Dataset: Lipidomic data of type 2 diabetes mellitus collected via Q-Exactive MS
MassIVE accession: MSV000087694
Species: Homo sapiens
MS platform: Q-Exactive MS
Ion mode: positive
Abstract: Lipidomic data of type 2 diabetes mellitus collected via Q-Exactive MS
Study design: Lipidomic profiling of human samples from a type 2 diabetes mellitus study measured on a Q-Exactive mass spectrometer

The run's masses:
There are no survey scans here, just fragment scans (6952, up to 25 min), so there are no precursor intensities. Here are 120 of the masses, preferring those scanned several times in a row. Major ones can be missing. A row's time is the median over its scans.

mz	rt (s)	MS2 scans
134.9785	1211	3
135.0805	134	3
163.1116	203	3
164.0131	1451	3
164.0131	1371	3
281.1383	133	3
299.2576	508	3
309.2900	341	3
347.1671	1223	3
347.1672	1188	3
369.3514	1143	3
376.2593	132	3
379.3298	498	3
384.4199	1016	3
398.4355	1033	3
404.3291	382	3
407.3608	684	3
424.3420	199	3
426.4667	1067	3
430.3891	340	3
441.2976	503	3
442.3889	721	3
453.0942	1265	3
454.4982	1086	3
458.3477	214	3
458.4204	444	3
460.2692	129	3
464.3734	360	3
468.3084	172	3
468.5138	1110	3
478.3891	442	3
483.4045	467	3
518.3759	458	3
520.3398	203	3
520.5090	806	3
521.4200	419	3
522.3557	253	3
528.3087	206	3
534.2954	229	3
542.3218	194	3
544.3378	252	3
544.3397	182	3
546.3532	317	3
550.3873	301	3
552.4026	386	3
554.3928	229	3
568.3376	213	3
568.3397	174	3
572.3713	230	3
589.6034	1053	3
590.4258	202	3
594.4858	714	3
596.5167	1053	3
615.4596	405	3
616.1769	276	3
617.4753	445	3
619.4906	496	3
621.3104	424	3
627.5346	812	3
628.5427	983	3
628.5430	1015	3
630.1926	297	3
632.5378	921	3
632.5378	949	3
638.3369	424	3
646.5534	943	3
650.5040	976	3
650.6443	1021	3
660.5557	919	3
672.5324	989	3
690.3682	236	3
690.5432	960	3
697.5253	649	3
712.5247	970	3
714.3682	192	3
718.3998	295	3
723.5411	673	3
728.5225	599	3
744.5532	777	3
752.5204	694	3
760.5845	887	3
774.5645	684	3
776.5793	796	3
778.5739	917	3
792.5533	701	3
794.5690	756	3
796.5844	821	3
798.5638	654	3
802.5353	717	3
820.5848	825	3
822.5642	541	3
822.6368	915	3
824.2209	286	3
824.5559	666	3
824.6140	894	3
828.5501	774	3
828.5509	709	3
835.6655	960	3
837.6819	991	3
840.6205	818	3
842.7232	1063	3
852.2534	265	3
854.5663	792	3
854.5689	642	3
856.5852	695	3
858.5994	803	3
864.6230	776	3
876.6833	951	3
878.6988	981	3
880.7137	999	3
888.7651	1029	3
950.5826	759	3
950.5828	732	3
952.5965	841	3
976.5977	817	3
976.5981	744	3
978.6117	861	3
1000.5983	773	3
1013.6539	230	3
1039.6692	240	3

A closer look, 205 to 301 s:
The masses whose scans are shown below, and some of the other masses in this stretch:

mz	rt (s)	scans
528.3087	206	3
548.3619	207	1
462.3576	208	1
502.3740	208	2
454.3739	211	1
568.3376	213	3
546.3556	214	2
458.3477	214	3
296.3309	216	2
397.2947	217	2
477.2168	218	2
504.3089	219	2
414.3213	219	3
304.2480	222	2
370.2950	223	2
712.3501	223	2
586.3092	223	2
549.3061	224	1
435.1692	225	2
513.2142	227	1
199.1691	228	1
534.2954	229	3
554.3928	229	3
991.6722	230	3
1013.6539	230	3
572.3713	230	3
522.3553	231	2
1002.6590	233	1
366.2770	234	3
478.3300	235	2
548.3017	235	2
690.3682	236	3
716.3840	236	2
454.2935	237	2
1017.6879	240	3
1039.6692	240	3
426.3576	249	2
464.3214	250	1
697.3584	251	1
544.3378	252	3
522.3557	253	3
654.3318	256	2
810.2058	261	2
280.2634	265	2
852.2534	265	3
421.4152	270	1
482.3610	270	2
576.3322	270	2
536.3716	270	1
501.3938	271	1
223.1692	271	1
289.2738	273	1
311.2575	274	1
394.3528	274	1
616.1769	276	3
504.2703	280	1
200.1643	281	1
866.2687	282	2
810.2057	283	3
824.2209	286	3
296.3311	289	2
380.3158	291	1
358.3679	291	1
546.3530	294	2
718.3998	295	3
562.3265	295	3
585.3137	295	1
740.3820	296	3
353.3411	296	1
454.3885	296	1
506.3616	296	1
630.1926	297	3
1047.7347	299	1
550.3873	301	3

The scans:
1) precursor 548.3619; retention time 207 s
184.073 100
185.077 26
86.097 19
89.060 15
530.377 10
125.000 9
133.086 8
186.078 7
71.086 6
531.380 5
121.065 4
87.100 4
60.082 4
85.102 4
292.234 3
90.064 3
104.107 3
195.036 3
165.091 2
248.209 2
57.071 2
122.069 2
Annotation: Best ion formula, uncertain: C28H53NO7P+. What was isolated is the M+2 isotope of that ion.

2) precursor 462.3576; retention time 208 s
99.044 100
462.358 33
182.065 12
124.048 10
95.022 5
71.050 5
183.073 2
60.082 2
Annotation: Best ion formula, uncertain: C28H48NO4+.
Peak assignments:
  462.358 C28H48NO4+ (precursor)
  99.044 C5H7O2+
  71.050 C4H7O+

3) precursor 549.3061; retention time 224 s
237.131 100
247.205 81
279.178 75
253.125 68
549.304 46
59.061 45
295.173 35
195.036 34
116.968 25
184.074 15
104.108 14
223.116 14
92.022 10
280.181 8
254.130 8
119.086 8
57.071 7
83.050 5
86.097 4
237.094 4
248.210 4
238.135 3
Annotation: Best ion formula, uncertain: C31H49O4S2+.

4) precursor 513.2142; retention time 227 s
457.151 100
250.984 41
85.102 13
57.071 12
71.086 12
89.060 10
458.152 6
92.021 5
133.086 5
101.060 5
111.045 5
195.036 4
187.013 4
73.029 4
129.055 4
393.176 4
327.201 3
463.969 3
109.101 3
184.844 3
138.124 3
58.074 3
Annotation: Best ion formula, uncertain: C23H40NaO7P2+. This ion alone may not settle the call.

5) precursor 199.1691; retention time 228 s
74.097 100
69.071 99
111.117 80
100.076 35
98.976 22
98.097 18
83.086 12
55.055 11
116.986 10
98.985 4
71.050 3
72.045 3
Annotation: C12H23O2+; most likely C12H22O2 as [M+H]+. No structure assigned.
Peak assignments:
  111.117 C8H15+
  83.086 C6H11+
  69.071 C5H9+
  55.055 C4H7+

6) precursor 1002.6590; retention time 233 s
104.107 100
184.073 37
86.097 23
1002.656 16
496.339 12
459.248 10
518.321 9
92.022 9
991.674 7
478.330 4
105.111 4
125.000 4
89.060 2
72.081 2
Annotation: By mass alone: 104.107 C5H14NO+, 86.097 C5H12N+. Possible markers: 104.107 (choline). No confident formula. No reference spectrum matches.

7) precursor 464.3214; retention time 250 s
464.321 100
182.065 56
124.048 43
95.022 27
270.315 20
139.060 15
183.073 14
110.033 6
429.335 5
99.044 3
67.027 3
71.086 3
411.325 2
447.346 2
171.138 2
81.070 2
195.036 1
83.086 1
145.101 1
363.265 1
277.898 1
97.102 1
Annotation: By mass alone: 99.044 C5H7O2+, 71.086 C5H11+. No confident formula. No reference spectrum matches.

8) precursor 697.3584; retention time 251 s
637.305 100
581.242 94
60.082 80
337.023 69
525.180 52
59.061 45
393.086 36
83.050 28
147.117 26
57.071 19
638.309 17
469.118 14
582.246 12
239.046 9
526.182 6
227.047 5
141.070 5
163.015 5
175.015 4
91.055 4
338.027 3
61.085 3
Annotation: By mass alone: 141.070 C11H9+, 83.050 C5H7O+. No confident formula. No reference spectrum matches.

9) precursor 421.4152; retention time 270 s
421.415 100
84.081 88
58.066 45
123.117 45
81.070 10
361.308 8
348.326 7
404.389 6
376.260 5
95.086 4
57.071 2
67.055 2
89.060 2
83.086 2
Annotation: C27H53N2O+; most likely C27H52N2O as [M+H]+. No structure assigned.
Peak assignments:
  421.415 C27H53N2O+ (precursor)
  404.389 C27H50NO+
  348.326 C23H42NO+
  123.117 C9H15+
  95.086 C7H11+
  84.081 C5H10N+
  81.070 C6H9+
  58.066 C3H8N+
Structure candidates for C27H52N2O [M+H]+, most likely first:
  CCCCCCCCC=CCCCCCCCC(=O)NC1CC(C)(C)NC(C)(C)C1 (in silico) 0.21
  not listed 0.79

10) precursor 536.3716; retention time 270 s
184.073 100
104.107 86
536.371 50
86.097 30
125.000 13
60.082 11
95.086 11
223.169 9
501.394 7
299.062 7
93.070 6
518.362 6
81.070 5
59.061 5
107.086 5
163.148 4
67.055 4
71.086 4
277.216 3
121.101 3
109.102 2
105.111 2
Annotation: Level 3: LPC 19:1 | C27H54NO7P | [M+H]+. Double-bond position and branching are not determined.
Peak assignments:
  536.371 C27H55NO7P+ (precursor)
  518.362 C27H53NO6P+
  223.169 C14H23O2+
  184.073 C5H15NO4P+
  163.148 C12H19+
  125.000 C2H6O4P+
  107.086 C8H11+
  104.107 C5H14NO+
  95.086 C7H11+
  93.070 C7H9+
  86.097 C5H12N+
  81.070 C6H9+
  60.082 C3H10N+

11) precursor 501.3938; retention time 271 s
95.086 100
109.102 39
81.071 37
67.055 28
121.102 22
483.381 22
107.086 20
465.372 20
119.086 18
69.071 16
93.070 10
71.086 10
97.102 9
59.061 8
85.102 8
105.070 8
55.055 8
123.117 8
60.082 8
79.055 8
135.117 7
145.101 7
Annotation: C32H53O4+ fits the precursor's mass; [M+H]+ of C32H52O4. Structure not assigned.
Peak assignments:
  135.117 C10H15+
  123.117 C9H15+
  121.102 C9H13+
  119.086 C9H11+
  109.102 C8H13+
  107.086 C8H11+
  105.070 C8H9+
  97.102 C7H13+
  95.086 C7H11+
  93.070 C7H9+
  85.102 C6H13+
  81.071 C6H9+
  79.055 C6H7+
  71.086 C5H11+
  69.071 C5H9+
  67.055 C5H7+
  55.055 C4H7+

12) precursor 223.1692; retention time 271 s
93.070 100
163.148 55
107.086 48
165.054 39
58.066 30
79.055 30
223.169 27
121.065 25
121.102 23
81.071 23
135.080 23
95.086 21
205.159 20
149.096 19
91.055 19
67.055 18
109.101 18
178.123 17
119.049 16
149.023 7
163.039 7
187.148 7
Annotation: Composition C14H23O2+; not identified further.
Peak assignments:
  223.169 C14H23O2+ (precursor)
  205.159 C14H21O+
  187.148 C14H19+
  163.148 C12H19+
  149.096 C10H13O+
  135.080 C9H11O+
  121.102 C9H13+
  121.065 C8H9O+
  119.049 C8H7O+
  109.101 C8H13+
  107.086 C8H11+
  95.086 C7H11+
  93.070 C7H9+
  91.055 C7H7+
  81.071 C6H9+
  79.055 C6H7+
  67.055 C5H7+

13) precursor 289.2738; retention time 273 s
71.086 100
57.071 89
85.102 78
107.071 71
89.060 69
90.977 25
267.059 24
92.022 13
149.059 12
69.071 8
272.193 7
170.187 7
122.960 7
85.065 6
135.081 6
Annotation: C17H37O3+; most likely C17H36O3 as [M+H]+. No structure assigned. Class: Organooxygen compounds.
Peak assignments:
  107.071 C4H11O3+
  85.102 C6H13+
  85.065 C5H9O+
  71.086 C5H11+
  69.071 C5H9+
  57.071 C4H9+
Structure candidates for C17H36O3 [M+H]+, most likely first:
  2-(2-tridecoxyethoxy)ethanol, CCCCCCCCCCCCCOCCOCCO 0.27
  not listed 0.73

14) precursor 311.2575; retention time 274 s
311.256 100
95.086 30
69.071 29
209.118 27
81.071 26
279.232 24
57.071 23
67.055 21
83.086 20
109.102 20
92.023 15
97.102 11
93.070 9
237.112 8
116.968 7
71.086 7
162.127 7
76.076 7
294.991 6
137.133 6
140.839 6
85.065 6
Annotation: Neutral losses: CH4O to 279.232. By mass alone: 137.133 C10H17+, 109.102 C8H13+, 97.102 C7H13+, 95.086 C7H11+, 93.070 C7H9+, 85.065 C5H9O+, 83.086 C6H11+, 81.071 C6H9+, 76.076 C3H10NO+, 71.086 C5H11+, 69.071 C5H9+, 67.055 C5H7+. No confident formula. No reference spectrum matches.

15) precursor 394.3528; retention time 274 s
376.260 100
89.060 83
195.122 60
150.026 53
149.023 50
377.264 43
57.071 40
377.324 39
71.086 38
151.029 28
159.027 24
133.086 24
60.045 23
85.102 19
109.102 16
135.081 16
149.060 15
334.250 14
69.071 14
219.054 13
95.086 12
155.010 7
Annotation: Composition C21H48NO5+; not identified further.

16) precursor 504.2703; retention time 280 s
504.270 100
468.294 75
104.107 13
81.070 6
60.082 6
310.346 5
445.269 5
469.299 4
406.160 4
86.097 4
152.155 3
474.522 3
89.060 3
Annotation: By mass alone: 104.107 C5H14NO+, 81.070 C6H9+, 60.082 C3H10N+. Possible markers: 104.107 (choline). No confident formula. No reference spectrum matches.

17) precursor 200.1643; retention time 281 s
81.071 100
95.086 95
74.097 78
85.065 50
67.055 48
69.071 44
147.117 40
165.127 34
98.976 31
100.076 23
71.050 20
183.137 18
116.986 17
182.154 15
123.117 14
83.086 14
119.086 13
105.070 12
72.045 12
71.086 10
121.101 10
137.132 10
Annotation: Composition C11H22NO2+; not identified further.
Peak assignments:
  182.154 C11H20NO+
  165.127 C11H17O+
  147.117 C11H15+
  137.132 C10H17+
  123.117 C9H15+
  121.101 C9H13+
  119.086 C9H11+
  105.070 C8H9+
  100.076 C5H10NO+
  95.086 C7H11+
  85.065 C5H9O+
  83.086 C6H11+
  81.071 C6H9+
  74.097 C4H12N+
  72.045 C3H6NO+
  71.086 C5H11+
  71.050 C4H7O+
  69.071 C5H9+
  67.055 C5H7+

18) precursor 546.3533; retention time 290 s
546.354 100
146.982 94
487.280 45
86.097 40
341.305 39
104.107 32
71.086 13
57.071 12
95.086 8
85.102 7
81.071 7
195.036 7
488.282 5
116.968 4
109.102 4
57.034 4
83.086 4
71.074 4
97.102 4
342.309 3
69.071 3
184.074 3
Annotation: Composition C26H54NNaO7P+; not identified further.
Peak assignments:
  546.354 C26H54NNaO7P+ (precursor)
  487.280 C23H45NaO7P+
  341.305 C21H41O3+
  146.982 C2H5NaO4P+
  109.102 C8H13+
  104.107 C5H14NO+
  95.086 C7H11+
  86.097 C5H12N+
  85.102 C6H13+
  83.086 C6H11+
  81.071 C6H9+
  71.086 C5H11+
  57.071 C4H9+
  57.034 C3H5O+

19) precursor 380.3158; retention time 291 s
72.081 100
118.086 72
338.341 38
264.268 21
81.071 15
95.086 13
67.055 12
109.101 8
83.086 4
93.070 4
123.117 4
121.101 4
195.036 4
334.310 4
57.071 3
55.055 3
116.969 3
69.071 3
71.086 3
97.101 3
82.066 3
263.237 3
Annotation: C23H42NO3+; most likely C23H41NO3 as [M+H]+. No structure assigned. Class: Carboxylic acids and derivatives.
Peak assignments:
  118.086 C5H12NO2+
  109.101 C8H13+
  95.086 C7H11+
  93.070 C7H9+
  83.086 C6H11+
  81.071 C6H9+
  72.081 C4H10N+
  67.055 C5H7+

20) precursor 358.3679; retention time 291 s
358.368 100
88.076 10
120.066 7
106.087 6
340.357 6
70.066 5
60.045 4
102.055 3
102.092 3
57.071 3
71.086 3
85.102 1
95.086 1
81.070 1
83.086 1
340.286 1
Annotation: Composition C22H48NO2+; not identified further.
Peak assignments:
  358.368 C22H48NO2+ (precursor)
  340.357 C22H46NO+
  95.086 C7H11+
  85.102 C6H13+
  83.086 C6H11+
  81.070 C6H9+
  71.086 C5H11+
  57.071 C4H9+

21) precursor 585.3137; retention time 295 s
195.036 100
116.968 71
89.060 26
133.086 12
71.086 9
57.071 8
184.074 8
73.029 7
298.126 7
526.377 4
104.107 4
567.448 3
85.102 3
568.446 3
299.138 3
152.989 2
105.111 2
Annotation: By mass alone: 133.086 C6H13O3+, 89.060 C4H9O2+, 73.029 C3H5O2+, 71.086 C5H11+. Possible markers: 89.060 (polyethylene glycol unit). No confident formula. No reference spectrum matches.

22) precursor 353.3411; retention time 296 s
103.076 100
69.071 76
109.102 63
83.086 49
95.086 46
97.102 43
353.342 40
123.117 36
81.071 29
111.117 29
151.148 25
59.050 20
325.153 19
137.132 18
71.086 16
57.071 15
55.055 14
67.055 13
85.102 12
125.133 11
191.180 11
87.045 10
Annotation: C23H45O2+; most likely C23H44O2 as [M+H]+. No structure assigned.
Peak assignments:
  353.342 C23H45O2+ (precursor)
  191.180 C14H23+
  151.148 C11H19+
  137.132 C10H17+
  125.133 C9H17+
  123.117 C9H15+
  111.117 C8H15+
  109.102 C8H13+
  103.076 C5H11O2+
  97.102 C7H13+
  95.086 C7H11+
  87.045 C4H7O2+
  85.102 C6H13+
  83.086 C6H11+
  81.071 C6H9+
  71.086 C5H11+
  69.071 C5H9+
  67.055 C5H7+
  59.050 C3H7O+
  57.071 C4H9+
  55.055 C4H7+

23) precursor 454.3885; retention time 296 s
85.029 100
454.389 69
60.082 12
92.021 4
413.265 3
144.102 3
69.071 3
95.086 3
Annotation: CAR 20:1, C27H51NO4, [M+H]+; acylcarnitine by its class-specific fragments. Double-bond position and branching are not determined.
Peak assignments:
  454.389 C27H52NO4+ (precursor)
  85.029 C4H5O2+
  60.082 C3H10N+

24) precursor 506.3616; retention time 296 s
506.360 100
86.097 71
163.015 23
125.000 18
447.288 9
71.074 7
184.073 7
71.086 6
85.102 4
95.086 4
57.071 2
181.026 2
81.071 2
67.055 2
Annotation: Composition C26H53NO6P+; not identified further. Class: Glycerophospholipids.
Peak assignments:
  506.360 C26H53NO6P+ (precursor)
  447.288 C23H44O6P+
  184.073 C5H15NO4P+
  163.015 C5H8O4P+
  125.000 C2H6O4P+
  95.086 C7H11+
  86.097 C5H12N+
  85.102 C6H13+
  71.086 C5H11+

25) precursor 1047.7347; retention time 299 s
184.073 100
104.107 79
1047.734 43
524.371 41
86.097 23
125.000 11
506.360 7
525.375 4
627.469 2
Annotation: Composition C52H109N2O14P2+; not identified further. Class: Glycerophospholipids.
Peak assignments:
  1047.734 C52H109N2O14P2+ (precursor)
  184.073 C5H15NO4P+
  125.000 C2H6O4P+
  104.107 C5H14NO+
  86.097 C5H12N+

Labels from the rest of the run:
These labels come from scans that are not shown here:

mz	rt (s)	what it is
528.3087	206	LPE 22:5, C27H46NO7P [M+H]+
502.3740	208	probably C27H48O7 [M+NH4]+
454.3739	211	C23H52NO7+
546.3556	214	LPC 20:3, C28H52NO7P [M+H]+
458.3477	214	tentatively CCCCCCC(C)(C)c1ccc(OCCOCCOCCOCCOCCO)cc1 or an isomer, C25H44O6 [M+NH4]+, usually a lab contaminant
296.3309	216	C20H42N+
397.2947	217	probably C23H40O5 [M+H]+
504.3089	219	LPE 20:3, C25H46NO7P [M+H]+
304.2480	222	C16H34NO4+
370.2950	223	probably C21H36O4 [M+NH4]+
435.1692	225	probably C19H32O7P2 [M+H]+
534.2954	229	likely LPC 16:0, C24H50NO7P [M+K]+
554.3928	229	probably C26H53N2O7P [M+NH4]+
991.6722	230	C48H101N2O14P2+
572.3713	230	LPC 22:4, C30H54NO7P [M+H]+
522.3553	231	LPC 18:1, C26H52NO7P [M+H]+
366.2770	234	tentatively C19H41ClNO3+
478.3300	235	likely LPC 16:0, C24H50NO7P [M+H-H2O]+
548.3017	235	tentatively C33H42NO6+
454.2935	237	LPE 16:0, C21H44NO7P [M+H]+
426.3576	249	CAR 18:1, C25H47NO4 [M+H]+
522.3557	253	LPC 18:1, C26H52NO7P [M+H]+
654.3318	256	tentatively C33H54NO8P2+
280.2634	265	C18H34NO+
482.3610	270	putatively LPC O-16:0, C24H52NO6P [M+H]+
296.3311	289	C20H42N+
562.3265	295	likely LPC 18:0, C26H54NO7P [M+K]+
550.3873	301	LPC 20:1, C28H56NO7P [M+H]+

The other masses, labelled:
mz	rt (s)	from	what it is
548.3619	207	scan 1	perhaps an isotope peak of C28H53NO7P+
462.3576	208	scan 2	tentatively C28H48NO4+
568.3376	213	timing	probably [M+Na]+ of the molecule that gives 546.3556 (LPC 20:3)
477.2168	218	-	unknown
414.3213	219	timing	probably [M+NH4]+ of the molecule that gives 397.2947 (C23H40O5)
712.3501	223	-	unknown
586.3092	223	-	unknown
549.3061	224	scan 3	tentatively C31H49O4S2+
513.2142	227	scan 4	tentatively C23H40NaO7P2+
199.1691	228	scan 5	probably C12H22O2 [M+H]+
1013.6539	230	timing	probably [2M+Na]+ of the molecule that gives 534.2954 (likely LPC 16:0)
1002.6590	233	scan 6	unknown
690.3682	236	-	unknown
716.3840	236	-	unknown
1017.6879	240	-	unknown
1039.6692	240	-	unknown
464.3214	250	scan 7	unknown
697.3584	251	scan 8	unknown
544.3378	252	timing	probably [M+Na]+ of the molecule that gives 522.3557 (LPC 18:1)
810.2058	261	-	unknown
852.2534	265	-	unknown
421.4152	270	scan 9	probably C27H52N2O [M+H]+
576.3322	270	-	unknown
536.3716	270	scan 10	LPC 19:1, C27H54NO7P [M+H]+
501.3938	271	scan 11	probably C32H52O4 [M+H]+
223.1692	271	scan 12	C14H23O2+
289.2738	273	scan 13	probably C17H36O3 [M+H]+
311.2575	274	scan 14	unknown
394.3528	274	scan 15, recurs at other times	probably C21H48NO5+ (perhaps background, or a peak's tail)
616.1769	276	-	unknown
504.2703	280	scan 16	unknown
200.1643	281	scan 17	C11H22NO2+
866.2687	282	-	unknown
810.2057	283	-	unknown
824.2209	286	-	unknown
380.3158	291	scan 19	probably C23H41NO3 [M+H]+
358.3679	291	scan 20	C22H48NO2+
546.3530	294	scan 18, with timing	probably [M+Na]+ of the molecule that gives 562.3265 (likely LPC 18:0)
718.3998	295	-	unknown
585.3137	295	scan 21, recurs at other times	unknown (perhaps background, or a peak's tail)
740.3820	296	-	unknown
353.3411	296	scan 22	probably C23H44O2 [M+H]+
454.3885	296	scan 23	CAR 20:1, C27H51NO4 [M+H]+
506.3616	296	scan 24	C26H53NO6P+
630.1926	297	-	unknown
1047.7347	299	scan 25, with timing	probably [2M+H]+ of the molecule that gives 562.3265 (likely LPC 18:0)

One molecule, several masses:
- At 214 s, 2 masses probably come from one molecule, LPC 20:3 (C28H52NO7P): 546.3556 [M+H]+ and 568.3376 [M+Na]+.
- At 217 s, 2 masses probably come from one molecule, C23H40O5: 397.2947 [M+H]+ and 414.3213 [M+NH4]+.
- At 229 s, 2 masses probably come from one molecule, likely LPC 16:0 (C24H50NO7P): 534.2954 [M+K]+ and 1013.6539 [2M+Na]+.
- At 253 s, 2 masses probably come from one molecule, LPC 18:1 (C26H52NO7P): 522.3557 [M+H]+ and 544.3378 [M+Na]+.
- At 295 s, 3 masses probably come from one molecule, likely LPC 18:0 (C26H54NO7P): 562.3265 [M+K]+, 546.3530 [M+Na]+ and 1047.7347 [2M+H]+.